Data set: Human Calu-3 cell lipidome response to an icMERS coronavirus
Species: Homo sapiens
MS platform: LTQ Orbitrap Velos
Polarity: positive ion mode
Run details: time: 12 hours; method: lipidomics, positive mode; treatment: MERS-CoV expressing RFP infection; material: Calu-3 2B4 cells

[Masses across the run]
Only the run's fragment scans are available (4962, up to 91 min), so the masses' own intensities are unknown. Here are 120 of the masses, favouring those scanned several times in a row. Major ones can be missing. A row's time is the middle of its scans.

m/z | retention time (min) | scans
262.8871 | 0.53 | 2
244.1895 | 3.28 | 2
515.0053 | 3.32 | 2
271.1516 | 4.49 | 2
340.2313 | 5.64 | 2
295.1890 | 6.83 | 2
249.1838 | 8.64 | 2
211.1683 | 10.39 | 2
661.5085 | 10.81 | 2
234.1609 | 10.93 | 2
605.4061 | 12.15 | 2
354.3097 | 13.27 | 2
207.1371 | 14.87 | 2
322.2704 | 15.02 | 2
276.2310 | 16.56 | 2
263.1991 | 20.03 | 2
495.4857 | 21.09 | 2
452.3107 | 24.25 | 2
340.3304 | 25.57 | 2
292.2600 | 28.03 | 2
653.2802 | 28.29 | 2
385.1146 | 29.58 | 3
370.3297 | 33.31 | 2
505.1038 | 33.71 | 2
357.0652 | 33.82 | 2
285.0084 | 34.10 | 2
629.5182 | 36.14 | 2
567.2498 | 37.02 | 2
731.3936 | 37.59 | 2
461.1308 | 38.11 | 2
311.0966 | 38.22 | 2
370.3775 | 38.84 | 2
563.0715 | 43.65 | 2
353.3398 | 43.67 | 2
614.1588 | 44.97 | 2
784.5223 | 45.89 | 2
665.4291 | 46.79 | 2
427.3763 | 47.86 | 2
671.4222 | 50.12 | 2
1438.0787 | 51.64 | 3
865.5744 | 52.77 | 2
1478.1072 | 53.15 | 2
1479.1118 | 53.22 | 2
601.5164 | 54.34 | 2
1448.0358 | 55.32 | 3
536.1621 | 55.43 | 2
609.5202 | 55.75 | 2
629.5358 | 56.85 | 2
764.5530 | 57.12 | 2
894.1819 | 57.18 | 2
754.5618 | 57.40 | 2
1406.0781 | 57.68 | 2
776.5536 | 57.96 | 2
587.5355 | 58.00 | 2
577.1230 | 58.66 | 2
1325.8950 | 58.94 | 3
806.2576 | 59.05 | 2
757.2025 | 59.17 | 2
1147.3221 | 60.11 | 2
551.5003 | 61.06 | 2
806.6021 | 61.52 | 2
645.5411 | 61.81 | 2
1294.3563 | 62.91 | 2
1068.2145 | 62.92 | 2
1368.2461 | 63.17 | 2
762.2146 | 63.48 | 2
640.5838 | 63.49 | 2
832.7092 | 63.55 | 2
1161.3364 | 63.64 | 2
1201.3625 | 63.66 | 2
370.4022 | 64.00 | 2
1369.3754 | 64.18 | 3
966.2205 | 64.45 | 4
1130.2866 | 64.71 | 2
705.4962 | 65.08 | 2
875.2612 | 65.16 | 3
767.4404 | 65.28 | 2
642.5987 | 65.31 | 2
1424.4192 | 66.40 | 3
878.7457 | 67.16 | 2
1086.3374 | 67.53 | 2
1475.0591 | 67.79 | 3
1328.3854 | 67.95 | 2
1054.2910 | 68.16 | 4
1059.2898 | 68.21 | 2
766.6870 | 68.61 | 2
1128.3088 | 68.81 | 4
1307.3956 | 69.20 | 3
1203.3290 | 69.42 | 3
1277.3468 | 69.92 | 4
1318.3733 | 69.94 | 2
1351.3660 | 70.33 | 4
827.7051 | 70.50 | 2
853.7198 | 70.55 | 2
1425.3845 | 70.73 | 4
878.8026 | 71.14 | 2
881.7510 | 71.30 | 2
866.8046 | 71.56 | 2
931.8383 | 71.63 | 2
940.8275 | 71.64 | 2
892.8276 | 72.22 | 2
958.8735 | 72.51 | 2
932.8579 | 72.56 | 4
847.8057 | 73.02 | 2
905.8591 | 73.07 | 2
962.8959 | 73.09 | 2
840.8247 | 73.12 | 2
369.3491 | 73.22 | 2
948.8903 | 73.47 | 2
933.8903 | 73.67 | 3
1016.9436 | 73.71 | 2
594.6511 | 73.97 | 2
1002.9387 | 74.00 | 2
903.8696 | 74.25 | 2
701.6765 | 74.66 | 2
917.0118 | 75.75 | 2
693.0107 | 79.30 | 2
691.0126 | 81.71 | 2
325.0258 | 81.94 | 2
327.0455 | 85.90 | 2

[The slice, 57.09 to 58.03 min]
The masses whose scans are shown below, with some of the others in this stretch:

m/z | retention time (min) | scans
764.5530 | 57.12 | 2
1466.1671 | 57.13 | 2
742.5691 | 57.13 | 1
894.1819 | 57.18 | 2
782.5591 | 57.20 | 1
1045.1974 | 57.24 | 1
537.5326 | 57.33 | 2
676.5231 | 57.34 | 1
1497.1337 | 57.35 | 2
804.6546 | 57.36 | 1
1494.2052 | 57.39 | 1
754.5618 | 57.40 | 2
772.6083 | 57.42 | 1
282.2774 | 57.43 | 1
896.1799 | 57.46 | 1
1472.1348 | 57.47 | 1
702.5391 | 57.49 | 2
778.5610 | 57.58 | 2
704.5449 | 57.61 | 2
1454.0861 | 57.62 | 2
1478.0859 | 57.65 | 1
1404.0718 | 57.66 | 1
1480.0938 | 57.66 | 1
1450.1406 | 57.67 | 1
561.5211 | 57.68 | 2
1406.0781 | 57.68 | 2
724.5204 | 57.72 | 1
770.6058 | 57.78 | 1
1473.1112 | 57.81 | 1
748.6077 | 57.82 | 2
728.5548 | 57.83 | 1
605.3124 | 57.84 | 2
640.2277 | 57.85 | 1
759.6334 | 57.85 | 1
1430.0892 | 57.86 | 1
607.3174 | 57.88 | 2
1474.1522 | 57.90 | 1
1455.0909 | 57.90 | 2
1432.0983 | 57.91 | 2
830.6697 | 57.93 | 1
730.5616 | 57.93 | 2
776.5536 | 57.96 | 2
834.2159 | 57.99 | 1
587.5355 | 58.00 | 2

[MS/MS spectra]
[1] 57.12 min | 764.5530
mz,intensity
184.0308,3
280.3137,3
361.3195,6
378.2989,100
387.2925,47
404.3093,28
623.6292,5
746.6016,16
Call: Composition C44H79NO7P+; not identified further. Likely class: Glycerophospholipids. A better scan would help confirm this.
Peaks:
378.2989 C23H40NO3+
387.2925 C28H37N+•

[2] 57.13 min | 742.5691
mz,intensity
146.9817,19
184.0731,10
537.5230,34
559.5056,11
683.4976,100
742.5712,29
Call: Likely formula C40H82NO7P ([M+Na]+, ion C40H82NNaO7P+). Likely class: Glycerophospholipids.
Peaks:
146.9817 C2H5NaO4P+
537.5230 C35H69O3+
683.4976 C37H73NaO7P+ (loss of C3H9N)
742.5712 precursor

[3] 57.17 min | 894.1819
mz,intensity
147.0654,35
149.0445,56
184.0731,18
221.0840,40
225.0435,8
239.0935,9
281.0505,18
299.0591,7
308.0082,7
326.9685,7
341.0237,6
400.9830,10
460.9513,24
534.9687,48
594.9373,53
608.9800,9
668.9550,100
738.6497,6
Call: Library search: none. No confident formula. Fragments with one fitting formula: 149.0445 C5H9O5+, 147.0654 C6H11O4+.

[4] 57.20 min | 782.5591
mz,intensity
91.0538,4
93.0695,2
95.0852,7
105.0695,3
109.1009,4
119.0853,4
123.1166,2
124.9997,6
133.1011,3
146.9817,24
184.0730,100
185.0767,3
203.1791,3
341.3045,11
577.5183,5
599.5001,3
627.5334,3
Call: Best ion formula, uncertain: C42H82NNaO8P+. A better scan would help confirm this.
Peaks:
95.0852 C7H11+
109.1009 C8H13+
119.0853 C9H11+
146.9817 C2H5NaO4P+
341.3045 C21H41O3+
577.5183 C37H69O4+

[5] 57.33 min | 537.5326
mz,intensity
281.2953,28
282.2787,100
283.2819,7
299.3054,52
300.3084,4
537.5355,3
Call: [M+H]+ of C34H68N2O2; a weak lead is N-[2-(hexadecanoylamino)ethyl]hexadecanamide, CCCCCCCCCCCCCCCC(=O)NCCNC(=O)CCCCCCCCCCCCCCC or something close to it. Likely class: Fatty Acyls.
Peaks:
281.2953 C18H37N2+
282.2787 C18H36NO+
299.3054 C18H39N2O+
537.5355 precursor

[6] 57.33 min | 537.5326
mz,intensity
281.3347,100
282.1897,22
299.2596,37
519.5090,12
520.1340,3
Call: Composition C34H69N2O2+; not identified further. A better scan would help confirm this. Much of the strong signal is not assigned to this ion.

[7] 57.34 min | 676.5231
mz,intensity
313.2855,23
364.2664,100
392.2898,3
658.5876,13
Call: Composition C37H75NO7P+; not identified further. A better scan would help confirm this.

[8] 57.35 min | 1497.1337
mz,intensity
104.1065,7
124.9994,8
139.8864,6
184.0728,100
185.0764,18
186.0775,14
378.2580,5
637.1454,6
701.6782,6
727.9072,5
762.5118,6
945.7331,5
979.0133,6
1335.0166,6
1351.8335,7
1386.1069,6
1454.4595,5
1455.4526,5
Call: Best ion formula, uncertain: C82H164NO17P2+. A better scan would help confirm this.
Peaks:
124.9994 C2H6O4P+
184.0728 C5H15NO4P+
979.0133 C64H132NO4+

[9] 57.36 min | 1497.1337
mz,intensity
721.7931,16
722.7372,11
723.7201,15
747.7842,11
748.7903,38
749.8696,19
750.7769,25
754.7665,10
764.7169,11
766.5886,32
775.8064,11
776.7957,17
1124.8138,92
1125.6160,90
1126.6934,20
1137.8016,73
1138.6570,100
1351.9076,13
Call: Best ion formula, uncertain: C82H164NO17P2+. A better scan would help confirm this. Much of the strong signal is not assigned to this ion.

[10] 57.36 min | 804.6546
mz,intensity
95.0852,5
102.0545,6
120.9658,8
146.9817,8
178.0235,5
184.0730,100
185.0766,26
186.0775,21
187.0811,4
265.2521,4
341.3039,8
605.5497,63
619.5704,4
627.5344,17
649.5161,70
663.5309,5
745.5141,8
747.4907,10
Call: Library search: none. No confident formula. Fragments with one fitting formula: 102.0545 C4H8NO2+, 95.0852 C7H11+.

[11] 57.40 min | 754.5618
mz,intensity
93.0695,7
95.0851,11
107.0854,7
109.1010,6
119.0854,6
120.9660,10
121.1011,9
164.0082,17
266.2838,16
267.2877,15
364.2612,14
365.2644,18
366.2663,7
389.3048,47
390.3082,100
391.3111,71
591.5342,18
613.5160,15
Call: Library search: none. No confident formula. Fragments with one fitting formula: 121.1011 C9H13+, 119.0854 C9H11+, 109.1010 C8H13+, 107.0854 C8H11+, 95.0851 C7H11+, 93.0695 C7H9+.

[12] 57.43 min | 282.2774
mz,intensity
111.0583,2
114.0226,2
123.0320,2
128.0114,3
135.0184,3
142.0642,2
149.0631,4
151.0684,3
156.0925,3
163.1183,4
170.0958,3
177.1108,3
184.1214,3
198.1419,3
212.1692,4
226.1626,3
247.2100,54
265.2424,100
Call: Composition C18H36NO+; not identified further. A better scan would help confirm this.

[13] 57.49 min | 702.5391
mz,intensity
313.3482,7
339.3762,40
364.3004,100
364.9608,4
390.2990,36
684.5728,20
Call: Best ion formula, uncertain: C39H77NO7P+. A better scan would help confirm this.
Peaks:
364.3004 C26H38N+

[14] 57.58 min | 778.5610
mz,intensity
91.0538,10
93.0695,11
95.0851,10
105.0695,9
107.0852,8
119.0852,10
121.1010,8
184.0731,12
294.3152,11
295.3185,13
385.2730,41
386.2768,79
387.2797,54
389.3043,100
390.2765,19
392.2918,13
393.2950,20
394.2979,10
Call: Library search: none. No confident formula. Fragments with one fitting formula: 121.1010 C9H13+, 119.0852 C9H11+, 107.0852 C8H11+, 105.0695 C8H9+, 95.0851 C7H11+, 93.0695 C7H9+, 91.0538 C7H7+.

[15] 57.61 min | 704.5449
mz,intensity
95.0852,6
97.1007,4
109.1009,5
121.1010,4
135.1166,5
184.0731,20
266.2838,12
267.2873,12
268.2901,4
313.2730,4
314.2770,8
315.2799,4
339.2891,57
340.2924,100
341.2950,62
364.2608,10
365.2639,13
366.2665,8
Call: Best ion formula, uncertain: C39H77NO7P+. What was isolated is the M+2 isotope of that ion.

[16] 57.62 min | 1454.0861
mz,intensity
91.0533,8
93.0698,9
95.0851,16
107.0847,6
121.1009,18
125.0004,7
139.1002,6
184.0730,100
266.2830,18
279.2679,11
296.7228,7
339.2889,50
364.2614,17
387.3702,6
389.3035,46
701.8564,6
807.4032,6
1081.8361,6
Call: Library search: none. No confident formula. Fragments with one fitting formula: 121.1009 C9H13+, 95.0851 C7H11+, 93.0698 C7H9+.

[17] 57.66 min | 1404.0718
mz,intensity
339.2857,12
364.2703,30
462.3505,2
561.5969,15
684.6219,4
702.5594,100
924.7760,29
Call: Composition C78H153N2O14P2+; not identified further. This ion alone may not settle the call. Much of the strong signal is not assigned to this ion.

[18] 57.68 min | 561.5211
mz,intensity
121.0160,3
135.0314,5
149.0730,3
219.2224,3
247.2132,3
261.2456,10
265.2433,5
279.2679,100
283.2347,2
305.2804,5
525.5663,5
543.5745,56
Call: Likely formula C37H68O3 ([M+H]+, ion C37H69O3+). A better scan would help confirm this.
Peaks:
279.2679 C19H35O+

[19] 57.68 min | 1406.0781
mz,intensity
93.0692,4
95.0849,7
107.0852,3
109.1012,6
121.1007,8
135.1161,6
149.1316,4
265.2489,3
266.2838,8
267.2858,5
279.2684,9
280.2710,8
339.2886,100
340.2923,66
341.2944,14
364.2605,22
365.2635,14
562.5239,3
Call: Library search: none. No confident formula. Fragments with one fitting formula: 135.1161 C10H15+, 121.1007 C9H13+, 109.1012 C8H13+, 95.0849 C7H11+.

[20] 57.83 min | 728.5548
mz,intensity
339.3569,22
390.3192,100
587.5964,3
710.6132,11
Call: Best ion formula, uncertain: C41H79NO7P+. A better scan would help confirm this.

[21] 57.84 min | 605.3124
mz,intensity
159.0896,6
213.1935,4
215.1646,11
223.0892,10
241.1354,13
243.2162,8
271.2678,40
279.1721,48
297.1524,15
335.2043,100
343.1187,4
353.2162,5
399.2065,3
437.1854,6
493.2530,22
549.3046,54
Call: Composition C33H51O6P2+; not identified further. A better scan would help confirm this.

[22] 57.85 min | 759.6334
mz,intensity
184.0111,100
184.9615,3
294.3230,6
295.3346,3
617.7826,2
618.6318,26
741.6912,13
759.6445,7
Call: Best ion formula, uncertain: C43H88N2O6P+. A better scan would help confirm this.

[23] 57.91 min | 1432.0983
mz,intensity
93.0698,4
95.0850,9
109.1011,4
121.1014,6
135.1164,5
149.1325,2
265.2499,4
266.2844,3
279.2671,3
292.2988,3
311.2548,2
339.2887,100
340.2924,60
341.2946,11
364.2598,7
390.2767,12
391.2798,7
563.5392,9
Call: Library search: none. No confident formula. Fragments with one fitting formula: 135.1164 C10H15+, 121.1014 C9H13+, 95.0850 C7H11+.

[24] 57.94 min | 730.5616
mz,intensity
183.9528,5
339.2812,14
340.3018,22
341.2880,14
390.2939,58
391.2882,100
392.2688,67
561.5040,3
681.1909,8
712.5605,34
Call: Best ion formula, uncertain: C41H79NO7P+. What was isolated is the M+2 isotope of that ion.

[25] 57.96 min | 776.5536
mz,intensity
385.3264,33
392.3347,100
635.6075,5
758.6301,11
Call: Composition C45H79NO7P+; not identified further. A better scan would help confirm this.

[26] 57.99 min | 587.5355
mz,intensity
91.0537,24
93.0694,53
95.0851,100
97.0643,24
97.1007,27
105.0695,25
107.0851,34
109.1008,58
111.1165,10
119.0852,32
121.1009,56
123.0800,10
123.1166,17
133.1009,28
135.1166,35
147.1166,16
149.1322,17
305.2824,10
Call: Best ion formula, uncertain: C39H71O3+.
Peaks:
91.0537 C7H7+
93.0694 C7H9+
95.0851 C7H11+
97.0643 C6H9O+
97.1007 C7H13+
105.0695 C8H9+
107.0851 C8H11+
109.1008 C8H13+
111.1165 C8H15+
119.0852 C9H11+
121.1009 C9H13+
123.0800 C8H11O+
123.1166 C9H15+
133.1009 C10H13+
135.1166 C10H15+
147.1166 C11H15+
149.1322 C11H17+
305.2824 C21H37O+

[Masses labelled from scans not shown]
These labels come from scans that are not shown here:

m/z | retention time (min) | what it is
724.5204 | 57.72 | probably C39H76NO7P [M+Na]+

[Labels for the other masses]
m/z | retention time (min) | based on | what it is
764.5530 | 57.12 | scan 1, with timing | probably C44H79NO7P+, though it may just be [M+2Na-H]+ of the molecule that gives 742.5691 (C40H82NO7P)
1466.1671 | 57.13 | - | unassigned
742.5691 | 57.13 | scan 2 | probably C40H82NO7P [M+Na]+
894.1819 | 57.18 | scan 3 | unassigned
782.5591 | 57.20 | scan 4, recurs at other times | tentatively C42H82NNaO8P+ (perhaps background, or a peak's tail)
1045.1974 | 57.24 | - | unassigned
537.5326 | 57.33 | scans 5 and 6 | tentatively N-[2-(hexadecanoylamino)ethyl]hexadecanamide or an isomer, C34H68N2O2 [M+H]+, usually a lab contaminant
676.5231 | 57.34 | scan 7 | probably C37H75NO7P+
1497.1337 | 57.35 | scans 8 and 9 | tentatively C82H164NO17P2+
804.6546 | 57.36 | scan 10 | unassigned
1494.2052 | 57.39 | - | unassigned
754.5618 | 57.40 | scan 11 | unassigned
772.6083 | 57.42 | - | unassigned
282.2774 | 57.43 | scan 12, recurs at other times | probably C18H36NO+ (perhaps background, or a peak's tail)
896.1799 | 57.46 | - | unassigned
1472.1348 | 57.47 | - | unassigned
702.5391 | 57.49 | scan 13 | tentatively C39H77NO7P+
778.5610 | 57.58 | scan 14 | unassigned
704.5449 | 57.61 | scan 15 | perhaps an isotope peak of C39H77NO7P+
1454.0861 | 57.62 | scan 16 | unassigned
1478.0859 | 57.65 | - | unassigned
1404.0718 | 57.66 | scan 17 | probably C78H153N2O14P2+ (the spectrum may be mixed)
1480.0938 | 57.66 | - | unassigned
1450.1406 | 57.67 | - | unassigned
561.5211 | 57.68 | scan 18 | probably C37H68O3 [M+H]+
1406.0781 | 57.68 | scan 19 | unassigned
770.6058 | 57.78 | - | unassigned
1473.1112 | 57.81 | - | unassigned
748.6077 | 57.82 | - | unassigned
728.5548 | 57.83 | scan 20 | tentatively C41H79NO7P+
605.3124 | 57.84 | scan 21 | probably C33H51O6P2+
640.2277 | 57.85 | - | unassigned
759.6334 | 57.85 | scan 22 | tentatively C43H88N2O6P+
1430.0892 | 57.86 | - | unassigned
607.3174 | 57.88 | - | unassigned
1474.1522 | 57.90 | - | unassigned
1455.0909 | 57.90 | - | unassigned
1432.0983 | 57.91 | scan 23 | unassigned
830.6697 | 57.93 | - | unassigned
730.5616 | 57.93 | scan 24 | perhaps an isotope peak of C41H79NO7P+
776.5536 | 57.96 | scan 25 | probably C45H79NO7P+
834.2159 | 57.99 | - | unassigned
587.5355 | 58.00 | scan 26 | tentatively C39H71O3+